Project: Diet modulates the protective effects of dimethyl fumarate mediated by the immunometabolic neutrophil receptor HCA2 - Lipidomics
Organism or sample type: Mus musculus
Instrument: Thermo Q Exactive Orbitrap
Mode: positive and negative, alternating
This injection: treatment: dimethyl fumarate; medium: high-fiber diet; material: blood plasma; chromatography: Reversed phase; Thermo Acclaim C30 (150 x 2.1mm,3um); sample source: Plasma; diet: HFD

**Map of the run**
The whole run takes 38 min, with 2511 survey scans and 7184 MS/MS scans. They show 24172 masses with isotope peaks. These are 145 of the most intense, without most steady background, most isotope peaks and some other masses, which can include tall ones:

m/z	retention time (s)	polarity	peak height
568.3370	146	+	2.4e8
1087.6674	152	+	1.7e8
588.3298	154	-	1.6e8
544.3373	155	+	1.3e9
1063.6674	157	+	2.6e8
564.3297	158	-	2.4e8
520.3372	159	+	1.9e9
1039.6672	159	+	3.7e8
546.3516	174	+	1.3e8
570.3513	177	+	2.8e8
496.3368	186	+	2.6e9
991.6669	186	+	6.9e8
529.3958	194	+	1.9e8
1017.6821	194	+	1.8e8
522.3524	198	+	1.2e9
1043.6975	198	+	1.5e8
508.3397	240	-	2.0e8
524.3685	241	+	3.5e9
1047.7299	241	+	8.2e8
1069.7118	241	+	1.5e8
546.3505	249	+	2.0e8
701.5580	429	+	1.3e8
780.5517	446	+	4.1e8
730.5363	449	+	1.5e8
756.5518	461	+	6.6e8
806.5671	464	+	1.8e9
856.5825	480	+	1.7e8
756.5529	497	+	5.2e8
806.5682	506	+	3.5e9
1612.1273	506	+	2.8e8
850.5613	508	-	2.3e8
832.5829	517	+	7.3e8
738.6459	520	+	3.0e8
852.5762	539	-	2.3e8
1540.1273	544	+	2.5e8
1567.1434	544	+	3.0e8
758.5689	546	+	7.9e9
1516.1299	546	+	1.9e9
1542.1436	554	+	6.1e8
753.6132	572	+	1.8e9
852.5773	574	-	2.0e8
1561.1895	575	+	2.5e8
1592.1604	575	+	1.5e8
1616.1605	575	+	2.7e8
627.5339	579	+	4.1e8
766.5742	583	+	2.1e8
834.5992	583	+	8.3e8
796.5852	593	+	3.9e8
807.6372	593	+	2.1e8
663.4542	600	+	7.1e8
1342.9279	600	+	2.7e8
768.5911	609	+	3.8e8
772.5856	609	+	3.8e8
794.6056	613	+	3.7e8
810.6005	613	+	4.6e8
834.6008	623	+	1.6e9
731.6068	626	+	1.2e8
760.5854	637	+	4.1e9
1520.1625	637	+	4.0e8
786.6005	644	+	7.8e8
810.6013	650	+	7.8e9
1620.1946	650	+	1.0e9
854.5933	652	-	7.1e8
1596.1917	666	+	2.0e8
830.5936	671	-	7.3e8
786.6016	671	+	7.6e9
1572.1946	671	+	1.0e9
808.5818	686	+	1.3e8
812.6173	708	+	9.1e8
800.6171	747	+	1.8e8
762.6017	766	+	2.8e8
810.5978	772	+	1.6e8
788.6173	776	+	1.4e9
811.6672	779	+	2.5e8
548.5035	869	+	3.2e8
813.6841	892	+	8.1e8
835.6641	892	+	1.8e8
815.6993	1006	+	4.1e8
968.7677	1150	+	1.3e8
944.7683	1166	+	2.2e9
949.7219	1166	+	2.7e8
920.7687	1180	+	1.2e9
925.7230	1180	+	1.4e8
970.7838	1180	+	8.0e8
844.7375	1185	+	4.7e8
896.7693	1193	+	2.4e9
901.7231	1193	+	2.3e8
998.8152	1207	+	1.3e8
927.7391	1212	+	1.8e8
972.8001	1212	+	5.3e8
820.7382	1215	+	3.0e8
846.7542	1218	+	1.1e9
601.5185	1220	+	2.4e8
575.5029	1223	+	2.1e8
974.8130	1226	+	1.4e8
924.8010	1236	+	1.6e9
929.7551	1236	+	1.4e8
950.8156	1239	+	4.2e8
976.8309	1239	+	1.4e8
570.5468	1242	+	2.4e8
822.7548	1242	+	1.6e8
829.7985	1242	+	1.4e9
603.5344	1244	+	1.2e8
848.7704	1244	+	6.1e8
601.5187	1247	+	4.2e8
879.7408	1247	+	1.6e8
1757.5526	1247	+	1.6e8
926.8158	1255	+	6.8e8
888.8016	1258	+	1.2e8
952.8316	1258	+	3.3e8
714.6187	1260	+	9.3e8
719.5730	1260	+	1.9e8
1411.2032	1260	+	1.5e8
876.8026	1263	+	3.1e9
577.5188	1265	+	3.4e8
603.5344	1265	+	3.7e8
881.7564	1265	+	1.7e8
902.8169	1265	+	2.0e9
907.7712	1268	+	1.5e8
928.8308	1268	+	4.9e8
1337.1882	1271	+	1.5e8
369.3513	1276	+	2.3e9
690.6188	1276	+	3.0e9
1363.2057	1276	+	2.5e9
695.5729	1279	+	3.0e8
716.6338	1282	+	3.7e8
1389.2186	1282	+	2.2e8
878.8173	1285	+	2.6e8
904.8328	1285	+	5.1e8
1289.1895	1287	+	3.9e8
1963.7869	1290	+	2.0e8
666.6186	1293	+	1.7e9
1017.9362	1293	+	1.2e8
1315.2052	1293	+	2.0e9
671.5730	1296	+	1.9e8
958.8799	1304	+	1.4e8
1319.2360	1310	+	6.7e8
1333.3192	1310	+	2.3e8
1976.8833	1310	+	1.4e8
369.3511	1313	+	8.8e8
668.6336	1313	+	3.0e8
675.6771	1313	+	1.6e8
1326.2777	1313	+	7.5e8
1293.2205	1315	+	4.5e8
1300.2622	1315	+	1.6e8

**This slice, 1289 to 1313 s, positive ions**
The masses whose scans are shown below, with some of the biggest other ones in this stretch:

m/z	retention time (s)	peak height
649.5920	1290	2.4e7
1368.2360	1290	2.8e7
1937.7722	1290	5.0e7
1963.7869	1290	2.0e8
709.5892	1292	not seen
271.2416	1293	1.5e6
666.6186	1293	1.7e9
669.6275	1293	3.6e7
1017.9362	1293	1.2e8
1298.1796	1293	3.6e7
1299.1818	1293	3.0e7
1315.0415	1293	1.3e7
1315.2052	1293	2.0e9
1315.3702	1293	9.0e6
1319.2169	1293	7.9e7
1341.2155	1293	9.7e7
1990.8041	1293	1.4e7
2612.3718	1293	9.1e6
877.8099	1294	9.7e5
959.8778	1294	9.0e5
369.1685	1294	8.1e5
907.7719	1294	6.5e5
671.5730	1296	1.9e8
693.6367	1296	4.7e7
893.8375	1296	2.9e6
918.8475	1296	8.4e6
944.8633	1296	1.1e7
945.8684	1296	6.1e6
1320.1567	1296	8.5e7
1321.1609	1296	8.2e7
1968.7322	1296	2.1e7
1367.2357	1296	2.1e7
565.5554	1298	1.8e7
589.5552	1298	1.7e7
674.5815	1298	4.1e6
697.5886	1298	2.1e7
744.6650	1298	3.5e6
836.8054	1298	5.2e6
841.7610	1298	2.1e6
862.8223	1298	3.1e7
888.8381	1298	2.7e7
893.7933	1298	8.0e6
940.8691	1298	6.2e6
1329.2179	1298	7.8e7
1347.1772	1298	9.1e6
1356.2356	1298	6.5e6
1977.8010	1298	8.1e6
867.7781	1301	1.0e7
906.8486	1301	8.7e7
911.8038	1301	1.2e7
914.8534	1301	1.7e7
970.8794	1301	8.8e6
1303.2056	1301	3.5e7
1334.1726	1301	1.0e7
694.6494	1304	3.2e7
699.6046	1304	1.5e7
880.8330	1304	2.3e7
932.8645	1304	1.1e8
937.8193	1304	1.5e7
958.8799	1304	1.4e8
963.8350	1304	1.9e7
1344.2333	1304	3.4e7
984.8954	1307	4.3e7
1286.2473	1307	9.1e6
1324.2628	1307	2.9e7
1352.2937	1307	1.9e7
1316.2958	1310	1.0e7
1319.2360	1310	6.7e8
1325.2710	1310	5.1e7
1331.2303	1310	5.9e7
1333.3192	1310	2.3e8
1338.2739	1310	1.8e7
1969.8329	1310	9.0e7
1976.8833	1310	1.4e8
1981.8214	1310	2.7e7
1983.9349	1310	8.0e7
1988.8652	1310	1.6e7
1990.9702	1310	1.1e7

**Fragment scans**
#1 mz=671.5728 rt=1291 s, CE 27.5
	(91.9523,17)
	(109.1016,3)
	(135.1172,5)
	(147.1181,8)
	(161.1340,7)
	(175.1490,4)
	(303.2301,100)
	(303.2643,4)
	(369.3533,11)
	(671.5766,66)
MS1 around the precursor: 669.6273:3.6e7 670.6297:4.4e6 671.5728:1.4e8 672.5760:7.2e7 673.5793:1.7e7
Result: A weak lead: CE 18:2, C45H76O2, [M+Na]+.

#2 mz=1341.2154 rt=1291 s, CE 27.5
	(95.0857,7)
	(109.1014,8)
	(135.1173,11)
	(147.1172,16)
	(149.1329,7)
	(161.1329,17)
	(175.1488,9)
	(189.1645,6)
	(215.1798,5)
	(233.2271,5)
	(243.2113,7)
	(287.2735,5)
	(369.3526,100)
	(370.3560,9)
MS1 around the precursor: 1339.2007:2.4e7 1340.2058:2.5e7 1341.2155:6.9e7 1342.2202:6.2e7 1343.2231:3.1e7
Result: Fragments with one fitting formula: 161.1329 C12H17+, 147.1172 C11H15+, 135.1173 C10H15+, 109.1014 C8H13+, 95.0857 C7H11+.

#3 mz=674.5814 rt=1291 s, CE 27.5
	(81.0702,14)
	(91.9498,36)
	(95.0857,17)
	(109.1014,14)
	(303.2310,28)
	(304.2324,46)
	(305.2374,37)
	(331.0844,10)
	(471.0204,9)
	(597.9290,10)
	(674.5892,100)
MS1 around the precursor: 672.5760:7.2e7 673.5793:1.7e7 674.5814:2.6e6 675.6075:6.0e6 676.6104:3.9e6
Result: Fragments with one fitting formula: 109.1014 C8H13+, 95.0857 C7H11+, 81.0702 C6H9+.

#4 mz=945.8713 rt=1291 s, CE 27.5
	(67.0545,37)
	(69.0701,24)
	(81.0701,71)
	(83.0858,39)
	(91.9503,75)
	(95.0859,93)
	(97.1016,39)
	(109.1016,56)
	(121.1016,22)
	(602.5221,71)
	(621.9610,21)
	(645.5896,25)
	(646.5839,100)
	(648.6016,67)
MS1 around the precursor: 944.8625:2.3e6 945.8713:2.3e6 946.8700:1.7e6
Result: Composition C60H114NO6+; not identified further. Class: Glycerolipids. What was isolated is the M+1 isotope of that ion.

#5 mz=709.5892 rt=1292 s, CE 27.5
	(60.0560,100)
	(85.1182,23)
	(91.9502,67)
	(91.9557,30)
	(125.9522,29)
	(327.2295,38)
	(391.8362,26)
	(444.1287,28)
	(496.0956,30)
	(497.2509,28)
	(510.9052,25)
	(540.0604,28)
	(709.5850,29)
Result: Composition C48H78NaO2+; not identified further. This ion alone may not settle the call. Some main peaks are unassigned, so the spectrum may be mixed.

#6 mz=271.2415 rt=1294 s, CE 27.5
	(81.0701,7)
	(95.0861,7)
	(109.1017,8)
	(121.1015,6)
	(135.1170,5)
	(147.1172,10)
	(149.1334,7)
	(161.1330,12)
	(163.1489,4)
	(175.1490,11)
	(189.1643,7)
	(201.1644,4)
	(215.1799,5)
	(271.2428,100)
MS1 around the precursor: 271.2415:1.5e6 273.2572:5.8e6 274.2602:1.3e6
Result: Fragments: 175.1490 C13H19+, 161.1330 C12H17+, 147.1172 C11H15+. Composition C20H31+; not identified further.

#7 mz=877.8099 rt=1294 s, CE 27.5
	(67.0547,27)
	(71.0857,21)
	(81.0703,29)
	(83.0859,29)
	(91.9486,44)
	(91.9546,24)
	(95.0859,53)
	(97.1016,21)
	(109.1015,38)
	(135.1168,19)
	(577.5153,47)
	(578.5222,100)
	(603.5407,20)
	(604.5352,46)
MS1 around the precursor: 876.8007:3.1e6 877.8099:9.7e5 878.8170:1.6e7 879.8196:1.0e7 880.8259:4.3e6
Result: Tentative composition C55H106NO6+. What was isolated is the M+1 isotope of that ion.

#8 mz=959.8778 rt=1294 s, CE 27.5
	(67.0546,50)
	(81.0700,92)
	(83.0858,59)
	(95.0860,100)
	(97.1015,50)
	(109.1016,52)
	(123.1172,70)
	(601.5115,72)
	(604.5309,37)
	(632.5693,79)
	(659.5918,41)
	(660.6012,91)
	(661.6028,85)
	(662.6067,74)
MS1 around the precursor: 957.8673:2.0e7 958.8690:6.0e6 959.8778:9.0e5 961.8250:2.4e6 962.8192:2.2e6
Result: Fragments with one fitting formula: 123.1172 C9H15+, 109.1016 C8H13+, 95.0860 C7H11+, 83.0858 C6H11+, 81.0700 C6H9+. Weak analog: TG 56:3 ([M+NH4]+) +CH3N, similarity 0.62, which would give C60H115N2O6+.

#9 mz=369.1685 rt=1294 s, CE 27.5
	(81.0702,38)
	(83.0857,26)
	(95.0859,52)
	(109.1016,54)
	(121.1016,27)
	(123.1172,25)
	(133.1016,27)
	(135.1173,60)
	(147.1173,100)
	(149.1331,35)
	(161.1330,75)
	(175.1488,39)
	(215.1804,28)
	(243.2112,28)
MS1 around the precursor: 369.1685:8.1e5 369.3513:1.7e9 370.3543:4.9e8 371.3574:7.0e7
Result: Formula candidates: C22H25O5+, score 0.50. Under C22H25O5+: fragments: 161.1330 C12H17+, 147.1173 C11H15+. The spectrum may be mixed.

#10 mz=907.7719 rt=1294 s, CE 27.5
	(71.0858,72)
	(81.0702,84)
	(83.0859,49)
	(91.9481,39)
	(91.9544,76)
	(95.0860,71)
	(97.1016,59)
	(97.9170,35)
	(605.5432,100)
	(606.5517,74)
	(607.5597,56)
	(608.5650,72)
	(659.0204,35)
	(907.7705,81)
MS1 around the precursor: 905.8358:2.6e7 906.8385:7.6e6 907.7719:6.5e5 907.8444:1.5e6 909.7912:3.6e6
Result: Composition C57H104NaO6+; not identified further. This ion alone may not settle the call. The spectrum may be mixed.

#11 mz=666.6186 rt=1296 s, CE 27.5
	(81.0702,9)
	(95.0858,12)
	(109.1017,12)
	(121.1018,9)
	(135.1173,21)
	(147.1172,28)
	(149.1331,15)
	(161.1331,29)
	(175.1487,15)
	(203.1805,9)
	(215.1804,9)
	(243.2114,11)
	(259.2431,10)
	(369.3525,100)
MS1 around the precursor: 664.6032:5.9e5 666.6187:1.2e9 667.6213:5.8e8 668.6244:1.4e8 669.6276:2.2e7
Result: Comes out with scan 1, and together they fit one molecule, C45H76O2, as [M+Na]+ there and [M+NH4]+ here. Fragment formulas: 369.3525 C27H45+, 161.1331 C12H17+, 147.1172 C11H15+, 135.1173 C10H15+. [M+NH4]+ of CE 18:2, C45H76O2 (rule-based lipid annotation).

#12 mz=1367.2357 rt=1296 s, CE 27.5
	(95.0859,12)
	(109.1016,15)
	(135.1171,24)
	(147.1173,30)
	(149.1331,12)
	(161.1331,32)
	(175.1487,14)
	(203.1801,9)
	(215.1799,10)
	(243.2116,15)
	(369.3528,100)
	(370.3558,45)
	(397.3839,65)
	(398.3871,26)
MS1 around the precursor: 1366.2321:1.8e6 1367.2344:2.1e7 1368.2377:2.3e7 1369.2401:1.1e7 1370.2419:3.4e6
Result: Likely the lipid CE 20:3 (C47H78O2, [2M+NH4]+). This ion alone may not settle the call.

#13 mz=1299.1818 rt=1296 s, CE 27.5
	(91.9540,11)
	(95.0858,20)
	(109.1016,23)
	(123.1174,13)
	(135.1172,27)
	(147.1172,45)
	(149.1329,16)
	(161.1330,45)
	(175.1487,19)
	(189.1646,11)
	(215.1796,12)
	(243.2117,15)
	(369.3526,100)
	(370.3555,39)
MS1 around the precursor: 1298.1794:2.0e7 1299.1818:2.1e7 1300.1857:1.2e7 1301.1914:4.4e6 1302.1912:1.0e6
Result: Fragments with one fitting formula: 161.1330 C12H17+, 147.1172 C11H15+, 135.1172 C10H15+, 109.1016 C8H13+, 95.0858 C7H11+.

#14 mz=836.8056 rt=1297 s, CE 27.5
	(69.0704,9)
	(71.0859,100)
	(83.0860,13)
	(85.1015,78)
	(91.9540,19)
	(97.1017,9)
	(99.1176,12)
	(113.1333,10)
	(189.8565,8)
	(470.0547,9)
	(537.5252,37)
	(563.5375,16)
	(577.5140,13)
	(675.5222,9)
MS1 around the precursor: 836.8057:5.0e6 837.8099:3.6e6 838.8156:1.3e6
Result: C53H106NO5+; most likely C53H102O5 as [M+NH4]+. No structure assigned. Class: Glycerolipids.

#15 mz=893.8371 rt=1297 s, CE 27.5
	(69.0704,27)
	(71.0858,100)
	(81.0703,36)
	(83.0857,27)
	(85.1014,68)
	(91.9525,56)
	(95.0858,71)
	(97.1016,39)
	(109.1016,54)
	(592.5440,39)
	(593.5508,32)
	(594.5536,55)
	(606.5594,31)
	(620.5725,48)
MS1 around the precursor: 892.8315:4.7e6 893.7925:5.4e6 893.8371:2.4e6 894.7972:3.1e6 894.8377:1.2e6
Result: Tentative composition C56H110NO6+. The spectrum may be mixed.

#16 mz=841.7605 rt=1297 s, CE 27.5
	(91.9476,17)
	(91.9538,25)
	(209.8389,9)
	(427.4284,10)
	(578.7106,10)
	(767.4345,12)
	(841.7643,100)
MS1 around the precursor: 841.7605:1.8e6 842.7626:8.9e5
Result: Elutes with scan 14, and together they fit one molecule, C53H102O5, as [M+NH4]+ there and [M+Na]+ here. The ion is then C53H102NaO5+.

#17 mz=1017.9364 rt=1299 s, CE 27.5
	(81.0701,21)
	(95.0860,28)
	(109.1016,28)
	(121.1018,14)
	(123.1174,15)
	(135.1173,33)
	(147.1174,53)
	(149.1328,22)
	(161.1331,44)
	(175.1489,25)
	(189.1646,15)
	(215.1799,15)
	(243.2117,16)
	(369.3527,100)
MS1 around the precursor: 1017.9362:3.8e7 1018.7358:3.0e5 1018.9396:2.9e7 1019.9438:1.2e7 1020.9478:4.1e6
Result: Fragments with one fitting formula: 161.1331 C12H17+, 147.1174 C11H15+, 135.1173 C10H15+, 109.1016 C8H13+, 95.0860 C7H11+.

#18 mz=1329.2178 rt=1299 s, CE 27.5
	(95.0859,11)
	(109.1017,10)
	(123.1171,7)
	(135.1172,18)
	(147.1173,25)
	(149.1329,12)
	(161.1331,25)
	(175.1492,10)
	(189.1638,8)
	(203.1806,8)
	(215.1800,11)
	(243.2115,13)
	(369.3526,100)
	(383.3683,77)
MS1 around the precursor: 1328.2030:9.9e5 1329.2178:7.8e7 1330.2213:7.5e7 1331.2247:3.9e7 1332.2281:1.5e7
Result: Fragments with one fitting formula: 161.1331 C12H17+, 149.1329 C11H17+, 147.1173 C11H15+, 135.1172 C10H15+, 95.0859 C7H11+.

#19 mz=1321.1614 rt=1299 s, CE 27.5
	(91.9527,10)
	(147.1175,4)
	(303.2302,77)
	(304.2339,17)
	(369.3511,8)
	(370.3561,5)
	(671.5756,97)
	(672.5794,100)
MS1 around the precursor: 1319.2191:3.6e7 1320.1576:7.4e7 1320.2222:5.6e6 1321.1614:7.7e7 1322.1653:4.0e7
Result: Tentative composition C90H152NaO4+. What was isolated is the M+1 isotope of that ion.

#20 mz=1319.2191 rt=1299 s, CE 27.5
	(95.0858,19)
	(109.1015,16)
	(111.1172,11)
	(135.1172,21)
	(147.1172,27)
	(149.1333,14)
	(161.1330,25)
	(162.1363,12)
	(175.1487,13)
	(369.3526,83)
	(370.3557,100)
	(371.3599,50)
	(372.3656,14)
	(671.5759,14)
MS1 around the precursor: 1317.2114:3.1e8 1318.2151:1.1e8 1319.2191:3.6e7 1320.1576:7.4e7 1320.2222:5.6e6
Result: Fragments with one fitting formula: 161.1330 C12H17+, 147.1172 C11H15+, 135.1172 C10H15+, 109.1015 C8H13+, 95.0858 C7H11+.

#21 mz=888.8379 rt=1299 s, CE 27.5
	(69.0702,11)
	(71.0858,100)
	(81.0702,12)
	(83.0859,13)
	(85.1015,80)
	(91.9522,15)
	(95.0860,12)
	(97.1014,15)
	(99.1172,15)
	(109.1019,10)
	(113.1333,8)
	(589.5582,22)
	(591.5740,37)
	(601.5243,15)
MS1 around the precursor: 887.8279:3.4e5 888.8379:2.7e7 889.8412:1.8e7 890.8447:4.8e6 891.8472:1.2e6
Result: Fragment formulas: 591.5740 C39H75O3+, 589.5582 C39H73O3+, 99.1172 C7H15+, 97.1014 C7H13+, 85.1015 C6H13+, 71.0858 C5H11+. Tentative composition C57H110NO5+.

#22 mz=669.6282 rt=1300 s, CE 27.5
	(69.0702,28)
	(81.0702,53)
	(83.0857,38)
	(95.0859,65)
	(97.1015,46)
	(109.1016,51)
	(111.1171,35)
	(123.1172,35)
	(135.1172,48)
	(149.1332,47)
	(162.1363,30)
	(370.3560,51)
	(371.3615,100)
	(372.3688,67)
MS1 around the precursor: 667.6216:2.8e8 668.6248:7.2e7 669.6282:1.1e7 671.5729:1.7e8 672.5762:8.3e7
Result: Tentative composition C44H81N2O2+. The call may need more than this one scan.
Candidates for C44H80N2O2 [M+H]+, with the chance of each: CCCCCCCCCCCCCCCCCC(=O)NCc1cccc(CNC(=O)CCCCCCCCCCCCCCCCC)c1 (0.32); something else (0.68)

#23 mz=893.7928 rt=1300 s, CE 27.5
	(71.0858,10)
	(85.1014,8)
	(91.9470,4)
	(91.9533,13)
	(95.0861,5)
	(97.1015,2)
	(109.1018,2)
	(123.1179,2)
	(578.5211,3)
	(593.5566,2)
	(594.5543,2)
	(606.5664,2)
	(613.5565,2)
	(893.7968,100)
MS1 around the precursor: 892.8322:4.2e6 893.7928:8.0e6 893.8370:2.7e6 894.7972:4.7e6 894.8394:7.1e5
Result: Tentative composition C57H106NaO5+.

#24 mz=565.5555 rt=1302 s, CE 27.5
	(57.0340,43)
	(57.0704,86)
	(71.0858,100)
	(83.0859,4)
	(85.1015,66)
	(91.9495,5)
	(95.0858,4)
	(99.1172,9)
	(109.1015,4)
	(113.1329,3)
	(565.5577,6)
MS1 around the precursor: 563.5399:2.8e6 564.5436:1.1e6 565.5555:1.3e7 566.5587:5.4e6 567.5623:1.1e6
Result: Fragments with one fitting formula: 99.1172 C7H15+, 85.1015 C6H13+, 71.0858 C5H11+, 57.0704 C4H9+, 57.0340 C3H5O+. Formula candidates: C37H73O3+, score 0.82. The first would be C37H72O3 as [M+H]+.

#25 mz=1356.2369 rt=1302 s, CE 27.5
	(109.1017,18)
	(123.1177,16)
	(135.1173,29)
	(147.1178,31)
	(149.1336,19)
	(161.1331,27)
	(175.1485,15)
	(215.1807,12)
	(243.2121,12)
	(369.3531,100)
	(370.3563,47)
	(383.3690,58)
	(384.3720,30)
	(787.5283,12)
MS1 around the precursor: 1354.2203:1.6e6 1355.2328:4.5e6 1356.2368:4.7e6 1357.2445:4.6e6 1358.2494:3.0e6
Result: Fragments with one fitting formula: 161.1331 C12H17+, 149.1336 C11H17+, 147.1178 C11H15+, 135.1173 C10H15+, 109.1017 C8H13+.

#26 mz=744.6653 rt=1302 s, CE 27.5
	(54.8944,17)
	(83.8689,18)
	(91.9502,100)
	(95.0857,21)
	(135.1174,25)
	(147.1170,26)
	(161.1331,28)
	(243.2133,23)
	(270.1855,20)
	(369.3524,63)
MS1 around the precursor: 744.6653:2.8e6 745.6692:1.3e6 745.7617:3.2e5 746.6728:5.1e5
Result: [M+NH4]+ of CE 24:5, C51H82O2 (rule-based lipid annotation). Double-bond position and branching are not determined.

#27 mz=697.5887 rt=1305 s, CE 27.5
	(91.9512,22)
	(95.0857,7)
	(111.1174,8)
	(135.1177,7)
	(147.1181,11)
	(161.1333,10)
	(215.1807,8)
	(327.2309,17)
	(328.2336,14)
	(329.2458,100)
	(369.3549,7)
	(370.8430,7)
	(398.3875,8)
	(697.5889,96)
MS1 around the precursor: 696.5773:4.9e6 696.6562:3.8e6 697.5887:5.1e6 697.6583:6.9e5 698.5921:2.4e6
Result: A weak lead: CE 20:3, C47H78O2, [M+Na]+.

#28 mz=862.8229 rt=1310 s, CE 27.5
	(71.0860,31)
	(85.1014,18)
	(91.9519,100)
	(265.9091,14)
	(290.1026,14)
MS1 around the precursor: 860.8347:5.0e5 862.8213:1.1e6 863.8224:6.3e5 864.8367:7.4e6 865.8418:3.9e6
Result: Composition C55H108NO5+; not identified further. A better scan would help confirm this. Some main peaks are unassigned, so the spectrum may be mixed.

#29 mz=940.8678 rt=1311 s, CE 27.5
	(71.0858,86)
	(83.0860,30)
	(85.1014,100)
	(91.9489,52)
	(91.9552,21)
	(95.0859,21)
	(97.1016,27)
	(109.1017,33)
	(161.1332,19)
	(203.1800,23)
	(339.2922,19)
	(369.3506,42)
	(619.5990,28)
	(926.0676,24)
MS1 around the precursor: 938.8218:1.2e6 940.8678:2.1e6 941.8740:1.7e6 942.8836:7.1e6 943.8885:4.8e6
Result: Tentative composition C61H114NO5+. This ion alone may not settle the call.

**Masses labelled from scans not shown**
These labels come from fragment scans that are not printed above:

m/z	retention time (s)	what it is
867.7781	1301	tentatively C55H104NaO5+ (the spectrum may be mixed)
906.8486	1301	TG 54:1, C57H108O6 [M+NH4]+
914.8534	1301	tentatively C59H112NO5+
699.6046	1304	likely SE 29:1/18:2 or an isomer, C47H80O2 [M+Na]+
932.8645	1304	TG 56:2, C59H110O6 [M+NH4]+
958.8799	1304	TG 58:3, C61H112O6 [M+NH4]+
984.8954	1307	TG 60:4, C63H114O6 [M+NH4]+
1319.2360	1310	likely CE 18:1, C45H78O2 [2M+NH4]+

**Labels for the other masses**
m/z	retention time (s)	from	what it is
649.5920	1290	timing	probably [M+H]+ of the molecule that gives 666.6186 (CE 18:2)
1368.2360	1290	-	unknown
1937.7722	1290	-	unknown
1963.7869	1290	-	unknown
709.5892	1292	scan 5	probably C48H78NaO2+ (the spectrum may be mixed) (not in the survey scan, so doubtful)
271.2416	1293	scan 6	C20H31+
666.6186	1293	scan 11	CE 18:2, C45H76O2 [M+NH4]+
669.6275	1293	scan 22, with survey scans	probably an isotope peak of 666.6186, and not the ion that its scan alone suggests
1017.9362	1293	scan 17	unknown
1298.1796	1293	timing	probably [2M+H]+ of the molecule that gives 666.6186 (CE 18:2)
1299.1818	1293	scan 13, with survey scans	probably an isotope peak of 1298.1796
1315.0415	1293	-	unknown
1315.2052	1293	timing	probably [2M+NH4]+ of the molecule that gives 666.6186 (CE 18:2)
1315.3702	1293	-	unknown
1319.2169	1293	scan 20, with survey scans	probably an isotope peak of 1315.2052
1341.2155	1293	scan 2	unknown
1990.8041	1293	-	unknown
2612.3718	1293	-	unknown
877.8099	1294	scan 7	perhaps an isotope peak of C55H106NO6+
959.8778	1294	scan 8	unknown
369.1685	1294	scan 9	unknown
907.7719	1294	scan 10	probably C57H104NaO6+ (the spectrum may be mixed)
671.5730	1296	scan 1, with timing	probably [M+Na]+ of the molecule that gives 666.6186 (CE 18:2)
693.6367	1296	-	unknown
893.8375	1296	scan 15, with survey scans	probably an isotope peak of 892.8321
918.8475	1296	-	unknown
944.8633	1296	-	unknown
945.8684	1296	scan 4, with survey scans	probably an isotope peak of 944.8633
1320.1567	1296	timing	probably [2M+Na]+ of the molecule that gives 666.6186 (CE 18:2)
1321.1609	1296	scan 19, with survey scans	probably an isotope peak of 1320.1567
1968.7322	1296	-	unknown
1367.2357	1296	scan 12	likely CE 20:3, C47H78O2 [2M+NH4]+
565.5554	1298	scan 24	unknown
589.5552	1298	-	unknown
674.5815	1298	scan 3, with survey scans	probably an isotope peak of 671.5730
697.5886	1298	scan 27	tentatively CE 20:3, C47H78O2 [M+Na]+
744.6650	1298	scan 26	CE 24:5, C51H82O2 [M+NH4]+
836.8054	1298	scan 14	probably C53H102O5 [M+NH4]+
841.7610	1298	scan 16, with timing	probably [M+Na]+ of the molecule that gives 836.8054 (C53H102O5)
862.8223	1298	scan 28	probably C55H108NO5+ (the spectrum may be mixed)
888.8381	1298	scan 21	tentatively C57H110NO5+
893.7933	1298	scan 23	tentatively C57H106NaO5+
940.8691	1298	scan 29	tentatively C61H114NO5+
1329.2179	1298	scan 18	unknown
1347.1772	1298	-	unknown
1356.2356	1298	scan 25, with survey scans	probably an isotope peak of 1355.2336
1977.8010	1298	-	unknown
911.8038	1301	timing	probably [M+Na]+ of the molecule that gives 906.8486 (TG 54:1)
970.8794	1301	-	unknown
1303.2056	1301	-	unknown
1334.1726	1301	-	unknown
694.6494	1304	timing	probably [M+NH4]+ of the molecule that gives 699.6046 (likely SE 29:1/18:2 or an isomer)
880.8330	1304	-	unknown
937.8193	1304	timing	probably [M+Na]+ of the molecule that gives 932.8645 (TG 56:2)
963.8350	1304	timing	probably [M+Na]+ of the molecule that gives 958.8799 (TG 58:3)
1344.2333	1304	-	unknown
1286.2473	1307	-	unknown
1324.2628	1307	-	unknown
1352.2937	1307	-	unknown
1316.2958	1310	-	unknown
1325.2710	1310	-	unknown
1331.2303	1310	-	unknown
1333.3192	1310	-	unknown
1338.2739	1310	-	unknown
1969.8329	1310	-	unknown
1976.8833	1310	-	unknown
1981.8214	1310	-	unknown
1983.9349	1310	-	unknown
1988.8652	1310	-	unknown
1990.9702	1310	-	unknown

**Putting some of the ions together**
- At 1293 s, 6 masses probably come from one molecule, CE 18:2 (C45H76O2): 666.6186 [M+NH4]+, 649.5920 [M+H]+, 671.5730 [M+Na]+, 1298.1796 [2M+H]+, 1320.1567 [2M+Na]+ and 1315.2052 [2M+NH4]+.
- At 1298 s, 2 masses probably come from one molecule, C53H102O5: 836.8054 [M+NH4]+ and 841.7610 [M+Na]+.
- At 1301 s, 2 masses probably come from one molecule, TG 54:1 (C57H108O6): 906.8486 [M+NH4]+ and 911.8038 [M+Na]+.
- At 1304 s, 2 masses probably come from one molecule, TG 58:3 (C61H112O6): 958.8799 [M+NH4]+ and 963.8350 [M+Na]+.
- At 1304 s, 2 masses probably come from one molecule, TG 56:2 (C59H110O6): 932.8645 [M+NH4]+ and 937.8193 [M+Na]+.
- At 1304 s, 2 masses probably come from one molecule, likely SE 29:1/18:2 or an isomer (C47H80O2): 699.6046 [M+Na]+ and 694.6494 [M+NH4]+.